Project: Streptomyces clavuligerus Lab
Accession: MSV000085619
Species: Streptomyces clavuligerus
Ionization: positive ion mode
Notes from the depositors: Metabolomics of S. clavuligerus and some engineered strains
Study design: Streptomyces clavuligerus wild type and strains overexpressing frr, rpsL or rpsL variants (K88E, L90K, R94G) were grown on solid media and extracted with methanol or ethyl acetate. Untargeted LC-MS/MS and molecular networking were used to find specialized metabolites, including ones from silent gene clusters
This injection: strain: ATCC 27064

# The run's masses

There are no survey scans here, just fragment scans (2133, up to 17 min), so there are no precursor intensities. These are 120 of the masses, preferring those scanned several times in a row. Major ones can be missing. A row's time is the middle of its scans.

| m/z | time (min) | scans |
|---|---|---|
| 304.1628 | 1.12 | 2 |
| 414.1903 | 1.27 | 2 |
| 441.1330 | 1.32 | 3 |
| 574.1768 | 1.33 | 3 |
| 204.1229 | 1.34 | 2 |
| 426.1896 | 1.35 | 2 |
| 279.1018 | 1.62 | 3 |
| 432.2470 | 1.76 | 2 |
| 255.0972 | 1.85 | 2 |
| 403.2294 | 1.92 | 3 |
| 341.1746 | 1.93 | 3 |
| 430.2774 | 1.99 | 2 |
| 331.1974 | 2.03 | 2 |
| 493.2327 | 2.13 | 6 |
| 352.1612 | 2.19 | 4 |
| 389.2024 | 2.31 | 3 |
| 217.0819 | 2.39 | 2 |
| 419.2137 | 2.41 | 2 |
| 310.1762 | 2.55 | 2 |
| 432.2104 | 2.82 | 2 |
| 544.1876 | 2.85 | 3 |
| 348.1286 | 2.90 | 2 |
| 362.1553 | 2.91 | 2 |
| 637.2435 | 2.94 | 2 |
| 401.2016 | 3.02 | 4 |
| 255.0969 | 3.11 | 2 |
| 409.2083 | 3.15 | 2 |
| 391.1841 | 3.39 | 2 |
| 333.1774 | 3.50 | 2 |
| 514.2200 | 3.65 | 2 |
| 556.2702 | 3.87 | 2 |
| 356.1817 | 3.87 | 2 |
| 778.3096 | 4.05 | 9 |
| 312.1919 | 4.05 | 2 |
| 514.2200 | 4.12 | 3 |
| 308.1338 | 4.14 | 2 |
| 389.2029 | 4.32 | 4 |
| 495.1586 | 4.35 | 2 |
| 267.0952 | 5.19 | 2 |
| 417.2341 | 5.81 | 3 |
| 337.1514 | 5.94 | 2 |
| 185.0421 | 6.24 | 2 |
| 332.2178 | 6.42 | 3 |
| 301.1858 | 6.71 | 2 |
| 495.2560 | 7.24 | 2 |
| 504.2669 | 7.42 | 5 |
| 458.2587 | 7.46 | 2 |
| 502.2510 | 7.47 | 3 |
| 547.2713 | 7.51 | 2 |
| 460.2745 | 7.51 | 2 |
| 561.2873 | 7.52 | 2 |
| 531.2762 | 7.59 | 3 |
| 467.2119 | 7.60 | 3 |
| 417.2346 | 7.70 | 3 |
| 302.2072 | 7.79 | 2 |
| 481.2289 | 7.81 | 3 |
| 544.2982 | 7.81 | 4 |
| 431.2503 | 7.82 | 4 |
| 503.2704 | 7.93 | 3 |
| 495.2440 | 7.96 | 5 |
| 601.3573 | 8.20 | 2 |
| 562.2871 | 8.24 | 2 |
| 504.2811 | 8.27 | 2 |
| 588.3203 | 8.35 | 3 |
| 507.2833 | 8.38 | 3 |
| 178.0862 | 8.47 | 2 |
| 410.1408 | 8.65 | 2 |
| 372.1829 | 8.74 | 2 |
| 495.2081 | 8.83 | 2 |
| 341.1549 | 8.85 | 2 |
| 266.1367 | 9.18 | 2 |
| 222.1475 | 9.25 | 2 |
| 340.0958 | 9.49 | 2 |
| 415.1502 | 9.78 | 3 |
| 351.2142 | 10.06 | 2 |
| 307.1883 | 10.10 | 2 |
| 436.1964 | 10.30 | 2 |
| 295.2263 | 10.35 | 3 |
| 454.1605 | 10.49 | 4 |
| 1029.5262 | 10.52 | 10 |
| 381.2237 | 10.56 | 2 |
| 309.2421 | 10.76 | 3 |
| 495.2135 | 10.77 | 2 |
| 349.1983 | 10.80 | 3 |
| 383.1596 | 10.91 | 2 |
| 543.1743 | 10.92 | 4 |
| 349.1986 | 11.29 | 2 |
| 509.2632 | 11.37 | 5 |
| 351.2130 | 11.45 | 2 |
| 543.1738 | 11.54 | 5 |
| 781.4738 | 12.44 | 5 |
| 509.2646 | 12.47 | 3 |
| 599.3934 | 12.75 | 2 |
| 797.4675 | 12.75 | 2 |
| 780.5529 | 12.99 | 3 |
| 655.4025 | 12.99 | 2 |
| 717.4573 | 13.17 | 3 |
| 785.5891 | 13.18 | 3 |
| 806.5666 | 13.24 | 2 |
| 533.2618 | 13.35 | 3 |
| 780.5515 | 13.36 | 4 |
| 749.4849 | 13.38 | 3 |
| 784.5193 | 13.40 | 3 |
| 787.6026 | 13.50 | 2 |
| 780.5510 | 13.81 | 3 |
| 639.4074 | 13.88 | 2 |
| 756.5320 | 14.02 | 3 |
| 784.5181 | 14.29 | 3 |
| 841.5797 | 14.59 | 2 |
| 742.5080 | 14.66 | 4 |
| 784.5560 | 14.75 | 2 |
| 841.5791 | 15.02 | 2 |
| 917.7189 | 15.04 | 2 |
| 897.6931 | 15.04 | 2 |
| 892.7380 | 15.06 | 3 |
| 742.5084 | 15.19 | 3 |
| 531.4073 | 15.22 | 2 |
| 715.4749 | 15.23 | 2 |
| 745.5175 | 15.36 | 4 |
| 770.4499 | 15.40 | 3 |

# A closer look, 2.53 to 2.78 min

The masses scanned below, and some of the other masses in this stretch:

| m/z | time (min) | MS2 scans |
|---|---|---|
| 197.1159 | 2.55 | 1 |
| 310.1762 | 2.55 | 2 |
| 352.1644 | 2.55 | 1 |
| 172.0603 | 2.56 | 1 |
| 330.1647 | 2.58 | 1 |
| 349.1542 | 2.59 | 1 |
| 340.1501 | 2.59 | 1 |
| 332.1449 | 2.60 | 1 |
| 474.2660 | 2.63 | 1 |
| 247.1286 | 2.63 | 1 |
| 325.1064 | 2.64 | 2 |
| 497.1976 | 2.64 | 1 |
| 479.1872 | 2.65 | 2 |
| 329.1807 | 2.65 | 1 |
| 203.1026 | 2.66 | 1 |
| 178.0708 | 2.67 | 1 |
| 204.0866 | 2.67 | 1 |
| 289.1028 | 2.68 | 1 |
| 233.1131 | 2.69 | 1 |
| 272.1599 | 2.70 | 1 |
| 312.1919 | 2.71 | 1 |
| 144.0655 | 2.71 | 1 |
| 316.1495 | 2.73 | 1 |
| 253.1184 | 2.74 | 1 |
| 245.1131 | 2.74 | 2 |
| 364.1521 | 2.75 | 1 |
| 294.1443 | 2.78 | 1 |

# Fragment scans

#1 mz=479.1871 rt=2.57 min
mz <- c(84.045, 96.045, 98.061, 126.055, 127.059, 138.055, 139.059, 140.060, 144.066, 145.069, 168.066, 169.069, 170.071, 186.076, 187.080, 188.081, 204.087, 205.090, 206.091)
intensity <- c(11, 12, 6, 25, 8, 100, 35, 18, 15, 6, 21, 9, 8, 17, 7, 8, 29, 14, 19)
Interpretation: Likely (NAG)(NAM)-None, CC(=O)NC1C(OC2C(CO)OC(O)C(NC(C)=O)C2OC(C)C(=O)O)OC(CO)C(O)C1O or a close isomer (C19H32N2O13, [M+H-H2O]+).
Annotated peaks: 204.087 = C8H14NO5+; 186.076 = C8H12NO4+; 168.066 = C8H10NO3+; 144.066 = C6H10NO3+; 138.055 = C7H8NO2+; 126.055 = C6H8NO2+; 98.061 = C5H8NO+; 96.045 = C5H6NO+; 84.045 = C4H6NO+
Candidates, with the chance of each: (NAG)(NAM)-None, CC(=O)NC1C(OC2C(CO)OC(O)C(NC(C)=O)C2OC(C)C(=O)O)OC(CO)C(O)C1O as [M+H-H2O]+ 0.14; (NAG)(anNAM)-None, CC(=O)NC1C(OC2C3COC(O3)C(NC(C)=O)C2OC(C)C(=O)O)OC(CO)C(O)C1O as [M+H]+ 0.04; other 0.82

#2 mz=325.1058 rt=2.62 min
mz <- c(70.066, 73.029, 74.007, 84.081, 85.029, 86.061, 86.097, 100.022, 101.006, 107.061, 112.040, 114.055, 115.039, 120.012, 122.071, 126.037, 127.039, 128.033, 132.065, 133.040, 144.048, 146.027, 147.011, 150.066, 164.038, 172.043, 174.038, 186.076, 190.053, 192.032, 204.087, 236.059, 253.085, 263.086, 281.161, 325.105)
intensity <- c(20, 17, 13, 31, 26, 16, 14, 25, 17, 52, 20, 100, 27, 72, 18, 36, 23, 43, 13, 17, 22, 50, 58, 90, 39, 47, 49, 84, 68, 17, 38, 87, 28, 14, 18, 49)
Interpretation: Fragments with one fitting formula: 150.066 C7H8N3O+, 132.065 C5H10NO3+, 127.039 C6H7O3+, 122.071 C6H8N3+, 115.039 C5H7O3+, 114.055 C5H8NO2+, 112.040 C5H6NO2+, 107.061 C6H7N2+, 86.097 C5H12N+, 86.061 C4H8NO+, 85.029 C4H5O2+, 84.081 C5H10N+. Often a marker: 84.081 (lysine or pipecolate immonium); isomers are possible. Formula: undetermined. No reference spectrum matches.

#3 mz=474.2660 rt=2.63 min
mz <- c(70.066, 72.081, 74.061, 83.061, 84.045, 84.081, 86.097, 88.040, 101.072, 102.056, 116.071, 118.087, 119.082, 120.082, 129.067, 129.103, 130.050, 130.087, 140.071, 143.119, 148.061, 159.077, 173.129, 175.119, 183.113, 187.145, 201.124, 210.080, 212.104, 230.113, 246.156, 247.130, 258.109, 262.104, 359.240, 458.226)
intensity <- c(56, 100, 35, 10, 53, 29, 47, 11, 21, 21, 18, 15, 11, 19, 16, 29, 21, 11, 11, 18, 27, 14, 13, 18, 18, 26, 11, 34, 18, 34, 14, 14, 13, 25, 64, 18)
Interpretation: Fragments with one fitting formula: 173.129 C8H17N2O2+, 159.077 C6H11N2O3+, 148.061 C5H10NO4+, 143.119 C7H15N2O+, 140.071 C7H10NO2+, 130.087 C6H12NO2+, 130.050 C5H8NO3+, 129.103 C6H13N2O+, 119.082 C4H11N2O2+, 118.087 C5H12NO2+, 116.071 C5H10NO2+, 86.097 C5H12N+, 84.081 C5H10N+. Often a marker: 86.097 (leucine or isoleucine immonium), 84.081 (lysine or pipecolate immonium); isomers are possible. Formula: undetermined. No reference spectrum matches.

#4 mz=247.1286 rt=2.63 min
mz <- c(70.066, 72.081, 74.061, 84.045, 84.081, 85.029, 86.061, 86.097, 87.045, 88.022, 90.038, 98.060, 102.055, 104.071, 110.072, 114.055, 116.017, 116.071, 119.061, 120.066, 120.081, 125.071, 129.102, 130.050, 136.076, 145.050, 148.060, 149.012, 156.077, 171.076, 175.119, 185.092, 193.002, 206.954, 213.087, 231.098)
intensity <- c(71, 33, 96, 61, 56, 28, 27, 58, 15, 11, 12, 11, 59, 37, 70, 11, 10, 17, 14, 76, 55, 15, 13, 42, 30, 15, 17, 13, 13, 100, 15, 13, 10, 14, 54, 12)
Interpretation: Ion formula probably C10H19N2O5+. Likely class: Carboxylic acids and derivatives.
Annotated peaks: 231.098 = C9H15N2O5+ loss of CH4; 213.087 = C9H13N2O4+; 185.092 = C8H13N2O3+ loss of C2H6O2; 171.076 = C7H11N2O3+ loss of C3H8O2; 148.060 = C5H10NO4+ loss of C5H9NO; 145.050 = C6H9O4+ loss of C4H10N2O; 136.076 = C8H10NO+; 130.050 = C5H8NO3+ loss of C5H11NO2; 129.102 = C6H13N2O+ loss of C4H6O4; 125.071 = C6H9N2O+ loss of C4H10O4; 120.081 = C8H10N+; 120.066 = C4H10NO3+ loss of C6H9NO2; 119.061 = C7H7N2+; 116.071 = C5H10NO2+ loss of C5H9NO3; 114.055 = C5H8NO2+ loss of C5H11NO3; 104.071 = C4H10NO2+ loss of C6H9NO3; 102.055 = C4H8NO2+ loss of C6H11NO3; 98.060 = C5H8NO+ loss of C5H11NO4; 87.045 = C4H7O2+ loss of C6H12N2O3; 86.097 = C5H12N+ loss of C5H7NO5; 86.061 = C4H8NO+ loss of C6H11NO4; 85.029 = C4H5O2+ loss of C6H14N2O3; 84.081 = C5H10N+ loss of C5H9NO5; 84.045 = C4H6NO+ loss of C6H13NO4; 74.061 = C3H8NO+ loss of C7H11NO4; 72.081 = C4H10N+ loss of C6H9NO5; 70.066 = C4H8N+ loss of C6H11NO5

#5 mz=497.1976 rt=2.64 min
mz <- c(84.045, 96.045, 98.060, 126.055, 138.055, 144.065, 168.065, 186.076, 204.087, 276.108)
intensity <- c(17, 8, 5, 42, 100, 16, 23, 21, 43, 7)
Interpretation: Neutral formula C19H32N2O13 ([M+H]+); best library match (NAG)(NAM)-None, SMILES CC(=O)NC1C(OC2C(CO)OC(O)C(NC(C)=O)C2OC(C)C(=O)O)OC(CO)C(O)C1O. Stereochemistry is not determined. Belongs to Organic oxygen compounds > Organooxygen compounds.
Annotated peaks: 276.108 = C11H18NO7+; 204.087 = C8H14NO5+ HexNAc oxonium; 186.076 = C8H12NO4+; 168.065 = C8H10NO3+; 144.065 = C6H10NO3+; 138.055 = C7H8NO2+; 126.055 = C6H8NO2+; 98.060 = C5H8NO+; 84.045 = C4H6NO+

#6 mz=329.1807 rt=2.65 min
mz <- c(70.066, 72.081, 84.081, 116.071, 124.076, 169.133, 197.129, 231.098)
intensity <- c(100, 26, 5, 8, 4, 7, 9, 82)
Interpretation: Fragments with one fitting formula: 169.133 C9H17N2O+, 116.071 C5H10NO2+. Formula: undetermined. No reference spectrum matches.

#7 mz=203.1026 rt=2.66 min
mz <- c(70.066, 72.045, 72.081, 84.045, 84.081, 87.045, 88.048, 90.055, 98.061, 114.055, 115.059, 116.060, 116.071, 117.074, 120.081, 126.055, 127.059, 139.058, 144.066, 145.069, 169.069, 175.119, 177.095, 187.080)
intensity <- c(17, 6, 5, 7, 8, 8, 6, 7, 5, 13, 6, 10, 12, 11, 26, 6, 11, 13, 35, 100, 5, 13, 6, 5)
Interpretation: Ion formula probably C8H15N2O4+. This ion alone may not settle the call. Some main peaks are unassigned, so the spectrum may be mixed.

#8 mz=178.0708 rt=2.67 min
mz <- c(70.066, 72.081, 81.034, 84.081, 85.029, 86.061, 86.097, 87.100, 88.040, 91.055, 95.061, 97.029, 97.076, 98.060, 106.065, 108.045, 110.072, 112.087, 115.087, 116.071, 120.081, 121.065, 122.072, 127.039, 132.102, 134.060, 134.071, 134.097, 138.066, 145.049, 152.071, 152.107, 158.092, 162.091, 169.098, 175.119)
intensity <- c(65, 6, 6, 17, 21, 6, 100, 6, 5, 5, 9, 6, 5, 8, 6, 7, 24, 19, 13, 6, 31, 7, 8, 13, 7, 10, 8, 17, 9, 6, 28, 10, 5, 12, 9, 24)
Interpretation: Likely formula C6H11NO5 ([M+H]+, ion C6H12NO5+).
Annotated peaks: 116.071 = C5H10NO2+ loss of CH2O3; 98.060 = C5H8NO+ loss of CH4O4; 97.029 = C5H5O2+; 88.040 = C3H6NO2+ loss of C3H6O3; 86.061 = C4H8NO+ loss of C2H4O4; 85.029 = C4H5O2+ loss of C2H7NO3; 81.034 = C5H5O+; 72.081 = C4H10N+ loss of C2H2O5; 70.066 = C4H8N+ loss of C2H4O5

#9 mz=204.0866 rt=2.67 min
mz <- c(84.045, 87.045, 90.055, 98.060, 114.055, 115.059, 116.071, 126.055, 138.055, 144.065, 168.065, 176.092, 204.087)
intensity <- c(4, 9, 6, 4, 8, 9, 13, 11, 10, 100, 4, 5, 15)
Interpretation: Ion formula C8H14NO5+; adduct and structure open. May be an in-source fragment.
Annotated peaks: 204.087 = C8H14NO5+ (precursor); 176.092 = C7H14NO4+ loss of CO; 168.065 = C8H10NO3+ loss of 2 H2O; 144.065 = C6H10NO3+ loss of C2H4O2; 138.055 = C7H8NO2+; 126.055 = C6H8NO2+ loss of C2H6O3; 116.071 = C5H10NO2+ loss of C3H4O3; 114.055 = C5H8NO2+ loss of C3H6O3; 98.060 = C5H8NO+ loss of C3H6O4; 90.055 = C3H8NO2+ loss of C5H6O3; 87.045 = C4H7O2+ loss of C4H7NO3; 84.045 = C4H6NO+ loss of C4H8O4

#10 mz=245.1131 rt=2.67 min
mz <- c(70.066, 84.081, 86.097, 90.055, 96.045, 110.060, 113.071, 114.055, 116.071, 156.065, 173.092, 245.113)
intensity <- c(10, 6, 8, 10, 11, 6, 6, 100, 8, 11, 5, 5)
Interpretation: Ion formula C10H17N2O5+; adduct and structure open.
Annotated peaks: 245.113 = C10H17N2O5+ (precursor); 173.092 = C7H13N2O3+ loss of C3H4O2; 156.065 = C7H10NO3+ loss of C3H7NO2; 116.071 = C5H10NO2+ loss of C5H7NO3; 114.055 = C5H8NO2+ loss of C5H9NO3; 113.071 = C5H9N2O+ loss of C5H8O4; 110.060 = C6H8NO+ loss of C4H9NO4; 96.045 = C5H6NO+ loss of C5H11NO4; 90.055 = C3H8NO2+ loss of C7H9NO3; 86.097 = C5H12N+ loss of C5H5NO5; 84.081 = C5H10N+ loss of C5H7NO5; 70.066 = C4H8N+ loss of C6H9NO5

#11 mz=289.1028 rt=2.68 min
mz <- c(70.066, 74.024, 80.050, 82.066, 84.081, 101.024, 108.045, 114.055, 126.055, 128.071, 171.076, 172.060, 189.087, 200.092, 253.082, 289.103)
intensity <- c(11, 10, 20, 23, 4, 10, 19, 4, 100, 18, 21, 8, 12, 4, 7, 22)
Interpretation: Likely formula C11H16N2O7 ([M+H]+, ion C11H17N2O7+).
Annotated peaks: 289.103 = C11H17N2O7+ (precursor); 253.082 = C11H13N2O5+ loss of 2 H2O; 200.092 = C9H14NO4+ loss of C2H3NO3; 189.087 = C7H13N2O4+ loss of C4H4O3; 172.060 = C7H10NO4+ loss of C4H7NO3; 171.076 = C7H11N2O3+ loss of C4H6O4; 128.071 = C6H10NO2+ loss of C5H7NO5; 126.055 = C6H8NO2+ loss of C5H9NO5; 114.055 = C5H8NO2+ loss of C6H9NO5; 108.045 = C6H6NO+ loss of C5H11NO6; 101.024 = C4H5O3+ loss of C7H12N2O4; 84.081 = C5H10N+; 82.066 = C5H8N+; 80.050 = C5H6N+; 74.024 = C2H4NO2+; 70.066 = C4H8N+

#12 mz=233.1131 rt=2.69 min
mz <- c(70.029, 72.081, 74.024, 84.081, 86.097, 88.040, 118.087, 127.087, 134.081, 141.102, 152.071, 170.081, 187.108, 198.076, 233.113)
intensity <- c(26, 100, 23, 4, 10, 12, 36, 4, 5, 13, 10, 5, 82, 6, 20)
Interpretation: Likely formula C9H16N2O5 ([M+H]+, ion C9H17N2O5+).
Annotated peaks: 233.113 = C9H17N2O5+ (precursor); 198.076 = C9H12NO4+ loss of H2O + NH3; 187.108 = C8H15N2O3+ loss of CH2O2; 170.081 = C8H12NO3+ loss of CH5NO2; 152.071 = C8H10NO2+; 141.102 = C7H13N2O+ loss of C2H4O4; 134.081 = C5H12NO3+ loss of C4H5NO2; 127.087 = C6H11N2O+ loss of C3H6O4; 118.087 = C5H12NO2+ loss of C4H5NO3; 88.040 = C3H6NO2+ loss of C6H11NO3; 86.097 = C5H12N+ loss of C4H5NO5; 84.081 = C5H10N+ loss of C4H7NO5; 74.024 = C2H4NO2+ loss of C7H13NO3; 72.081 = C4H10N+ loss of C5H7NO5; 70.029 = C3H4NO+ loss of C6H13NO4
Candidates for C9H16N2O5 [M+H]+, with the chance of each: CC(C)C(NC(=O)CC(N)C(=O)O)C(=O)O 0.46; Aspartyl-Valine, CC(C)C(NC(=O)C(N)CC(=O)O)C(=O)O 0.17; other 0.37

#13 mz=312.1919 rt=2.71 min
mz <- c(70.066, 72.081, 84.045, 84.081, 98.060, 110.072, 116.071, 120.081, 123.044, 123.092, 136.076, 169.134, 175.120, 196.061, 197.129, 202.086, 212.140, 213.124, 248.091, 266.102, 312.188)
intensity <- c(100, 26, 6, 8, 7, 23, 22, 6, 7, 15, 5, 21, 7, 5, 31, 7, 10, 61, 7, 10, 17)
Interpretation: [M+H]+ of C15H25N3O4: Val-pro-pro, CC(C)C(N)C(=O)N1CCCC1C(=O)N1CCCC1C(=O)O, or an isomer much like it. Likely class: Polypeptides.
Annotated peaks: 213.124 = C10H17N2O3+ loss of C5H9NO; 212.140 = C10H18N3O2+ loss of C5H8O2; 202.086 = C12H12NO2+; 197.129 = C10H17N2O2+ loss of C5H9NO2; 196.061 = C9H10NO4+ loss of C6H16N2; 169.134 = C9H17N2O+ loss of C6H9NO3; 136.076 = C8H10NO+ loss of C7H16N2O3; 123.092 = C7H11N2+ loss of C8H15NO4; 123.044 = C7H7O2+ loss of C8H19N3O2; 120.081 = C8H10N+ loss of C7H16N2O4; 116.071 = C5H10NO2+ loss of C10H16N2O2; 110.072 = C5H8N3+; 98.060 = C5H8NO+; 84.081 = C5H10N+; 84.045 = C4H6NO+; 72.081 = C4H10N+; 70.066 = C4H8N+

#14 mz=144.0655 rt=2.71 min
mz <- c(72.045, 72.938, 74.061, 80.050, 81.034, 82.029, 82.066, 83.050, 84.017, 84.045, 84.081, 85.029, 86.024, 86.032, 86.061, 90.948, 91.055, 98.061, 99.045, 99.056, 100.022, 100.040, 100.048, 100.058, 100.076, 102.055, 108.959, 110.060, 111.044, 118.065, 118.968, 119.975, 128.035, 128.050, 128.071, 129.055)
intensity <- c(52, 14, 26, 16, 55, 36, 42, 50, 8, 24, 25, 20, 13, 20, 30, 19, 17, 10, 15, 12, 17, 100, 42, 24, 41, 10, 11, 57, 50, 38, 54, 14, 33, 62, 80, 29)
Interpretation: Ion formula C6H10NO3+; adduct and structure open.
Annotated peaks: 128.035 = C5H6NO3+ loss of CH4; 102.055 = C4H8NO2+ loss of C2H2O; 100.076 = C5H10NO+ loss of CO2; 100.040 = C4H6NO2+ loss of C2H4O; 99.045 = C5H7O2+ loss of CH3NO; 98.061 = C5H8NO+ loss of CH2O2; 86.061 = C4H8NO+ loss of C2H2O2; 86.024 = C3H4NO2+ loss of C3H6O; 85.029 = C4H5O2+ loss of C2H5NO; 84.045 = C4H6NO+ loss of C2H4O2; 83.050 = C5H7O+ loss of CH3NO2; 82.066 = C5H8N+ loss of CH2O3; 82.029 = C4H4NO+ loss of C2H6O2; 81.034 = C5H5O+ loss of CH5NO2; 80.050 = C5H6N+ loss of CH2O2 + H2O; 74.061 = C3H8NO+ loss of C3H2O2; 72.045 = C3H6NO+ loss of C3H4O2

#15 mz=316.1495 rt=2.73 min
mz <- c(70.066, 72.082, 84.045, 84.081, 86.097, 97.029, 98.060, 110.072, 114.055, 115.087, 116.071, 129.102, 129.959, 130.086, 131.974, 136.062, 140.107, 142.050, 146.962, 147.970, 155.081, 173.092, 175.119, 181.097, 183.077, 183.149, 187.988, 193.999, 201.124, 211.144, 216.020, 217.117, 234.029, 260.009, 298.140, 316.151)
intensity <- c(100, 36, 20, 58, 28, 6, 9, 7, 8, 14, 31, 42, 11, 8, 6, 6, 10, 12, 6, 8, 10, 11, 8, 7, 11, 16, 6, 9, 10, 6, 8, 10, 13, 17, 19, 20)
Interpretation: Precursor loses H2O to 298.140. Fragments with one fitting formula: 173.092 C7H13N2O3+, 155.081 C7H11N2O2+, 142.050 C6H8NO3+, 140.107 C8H14NO+, 136.062 C5H6N5+, 130.086 C6H12NO2+, 129.102 C6H13N2O+, 116.071 C5H10NO2+, 115.087 C5H11N2O+, 114.055 C5H8NO2+, 110.072 C5H8N3+, 98.060 C5H8NO+, 97.029 C5H5O2+, 86.097 C5H12N+, 84.081 C5H10N+, 84.045 C4H6NO+. Often a marker: 86.097 (leucine or isoleucine immonium), 84.081 (lysine or pipecolate immonium), 84.045 (glutamate or glutamine fragment); isomers are possible. Formula: undetermined. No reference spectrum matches.

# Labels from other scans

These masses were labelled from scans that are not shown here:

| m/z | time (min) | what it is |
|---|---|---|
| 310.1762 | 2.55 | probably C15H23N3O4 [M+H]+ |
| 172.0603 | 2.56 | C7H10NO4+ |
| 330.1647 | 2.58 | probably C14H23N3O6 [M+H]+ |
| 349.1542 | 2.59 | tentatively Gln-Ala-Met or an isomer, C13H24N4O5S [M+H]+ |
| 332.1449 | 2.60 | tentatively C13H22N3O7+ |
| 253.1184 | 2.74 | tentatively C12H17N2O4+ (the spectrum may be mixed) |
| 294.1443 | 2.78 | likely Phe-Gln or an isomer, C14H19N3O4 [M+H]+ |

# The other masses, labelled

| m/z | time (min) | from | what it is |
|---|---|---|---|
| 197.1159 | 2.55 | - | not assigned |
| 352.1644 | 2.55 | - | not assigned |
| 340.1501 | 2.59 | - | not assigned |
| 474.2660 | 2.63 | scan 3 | not assigned |
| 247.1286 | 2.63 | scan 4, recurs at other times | tentatively C10H19N2O5+ (perhaps background, or a peak's tail) |
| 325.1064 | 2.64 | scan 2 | not assigned |
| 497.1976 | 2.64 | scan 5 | putatively (NAG)(NAM)-None, C19H32N2O13 [M+H]+ |
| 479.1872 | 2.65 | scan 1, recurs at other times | likely (NAG)(NAM)-None or an isomer, C19H32N2O13 [M+H-H2O]+ (perhaps background, or a peak's tail) |
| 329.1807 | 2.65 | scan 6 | not assigned |
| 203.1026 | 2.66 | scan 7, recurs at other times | tentatively C8H15N2O4+ (the spectrum may be mixed) (perhaps background, or a peak's tail) |
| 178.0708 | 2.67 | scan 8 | probably C6H11NO5 [M+H]+ |
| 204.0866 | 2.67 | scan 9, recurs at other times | C8H14NO5+ (perhaps background, or a peak's tail) |
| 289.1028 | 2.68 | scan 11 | probably C11H16N2O7 [M+H]+ |
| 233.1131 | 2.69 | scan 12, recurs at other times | probably C9H16N2O5 [M+H]+ (perhaps background, or a peak's tail) |
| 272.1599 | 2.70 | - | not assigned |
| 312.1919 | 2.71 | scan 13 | Val-pro-pro or an isomer, C15H25N3O4 [M+H]+ |
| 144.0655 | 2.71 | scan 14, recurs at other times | C6H10NO3+ (perhaps background, or a peak's tail) |
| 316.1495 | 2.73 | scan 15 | not assigned |
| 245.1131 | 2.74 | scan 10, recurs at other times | C10H17N2O5+ (perhaps background, or a peak's tail) |
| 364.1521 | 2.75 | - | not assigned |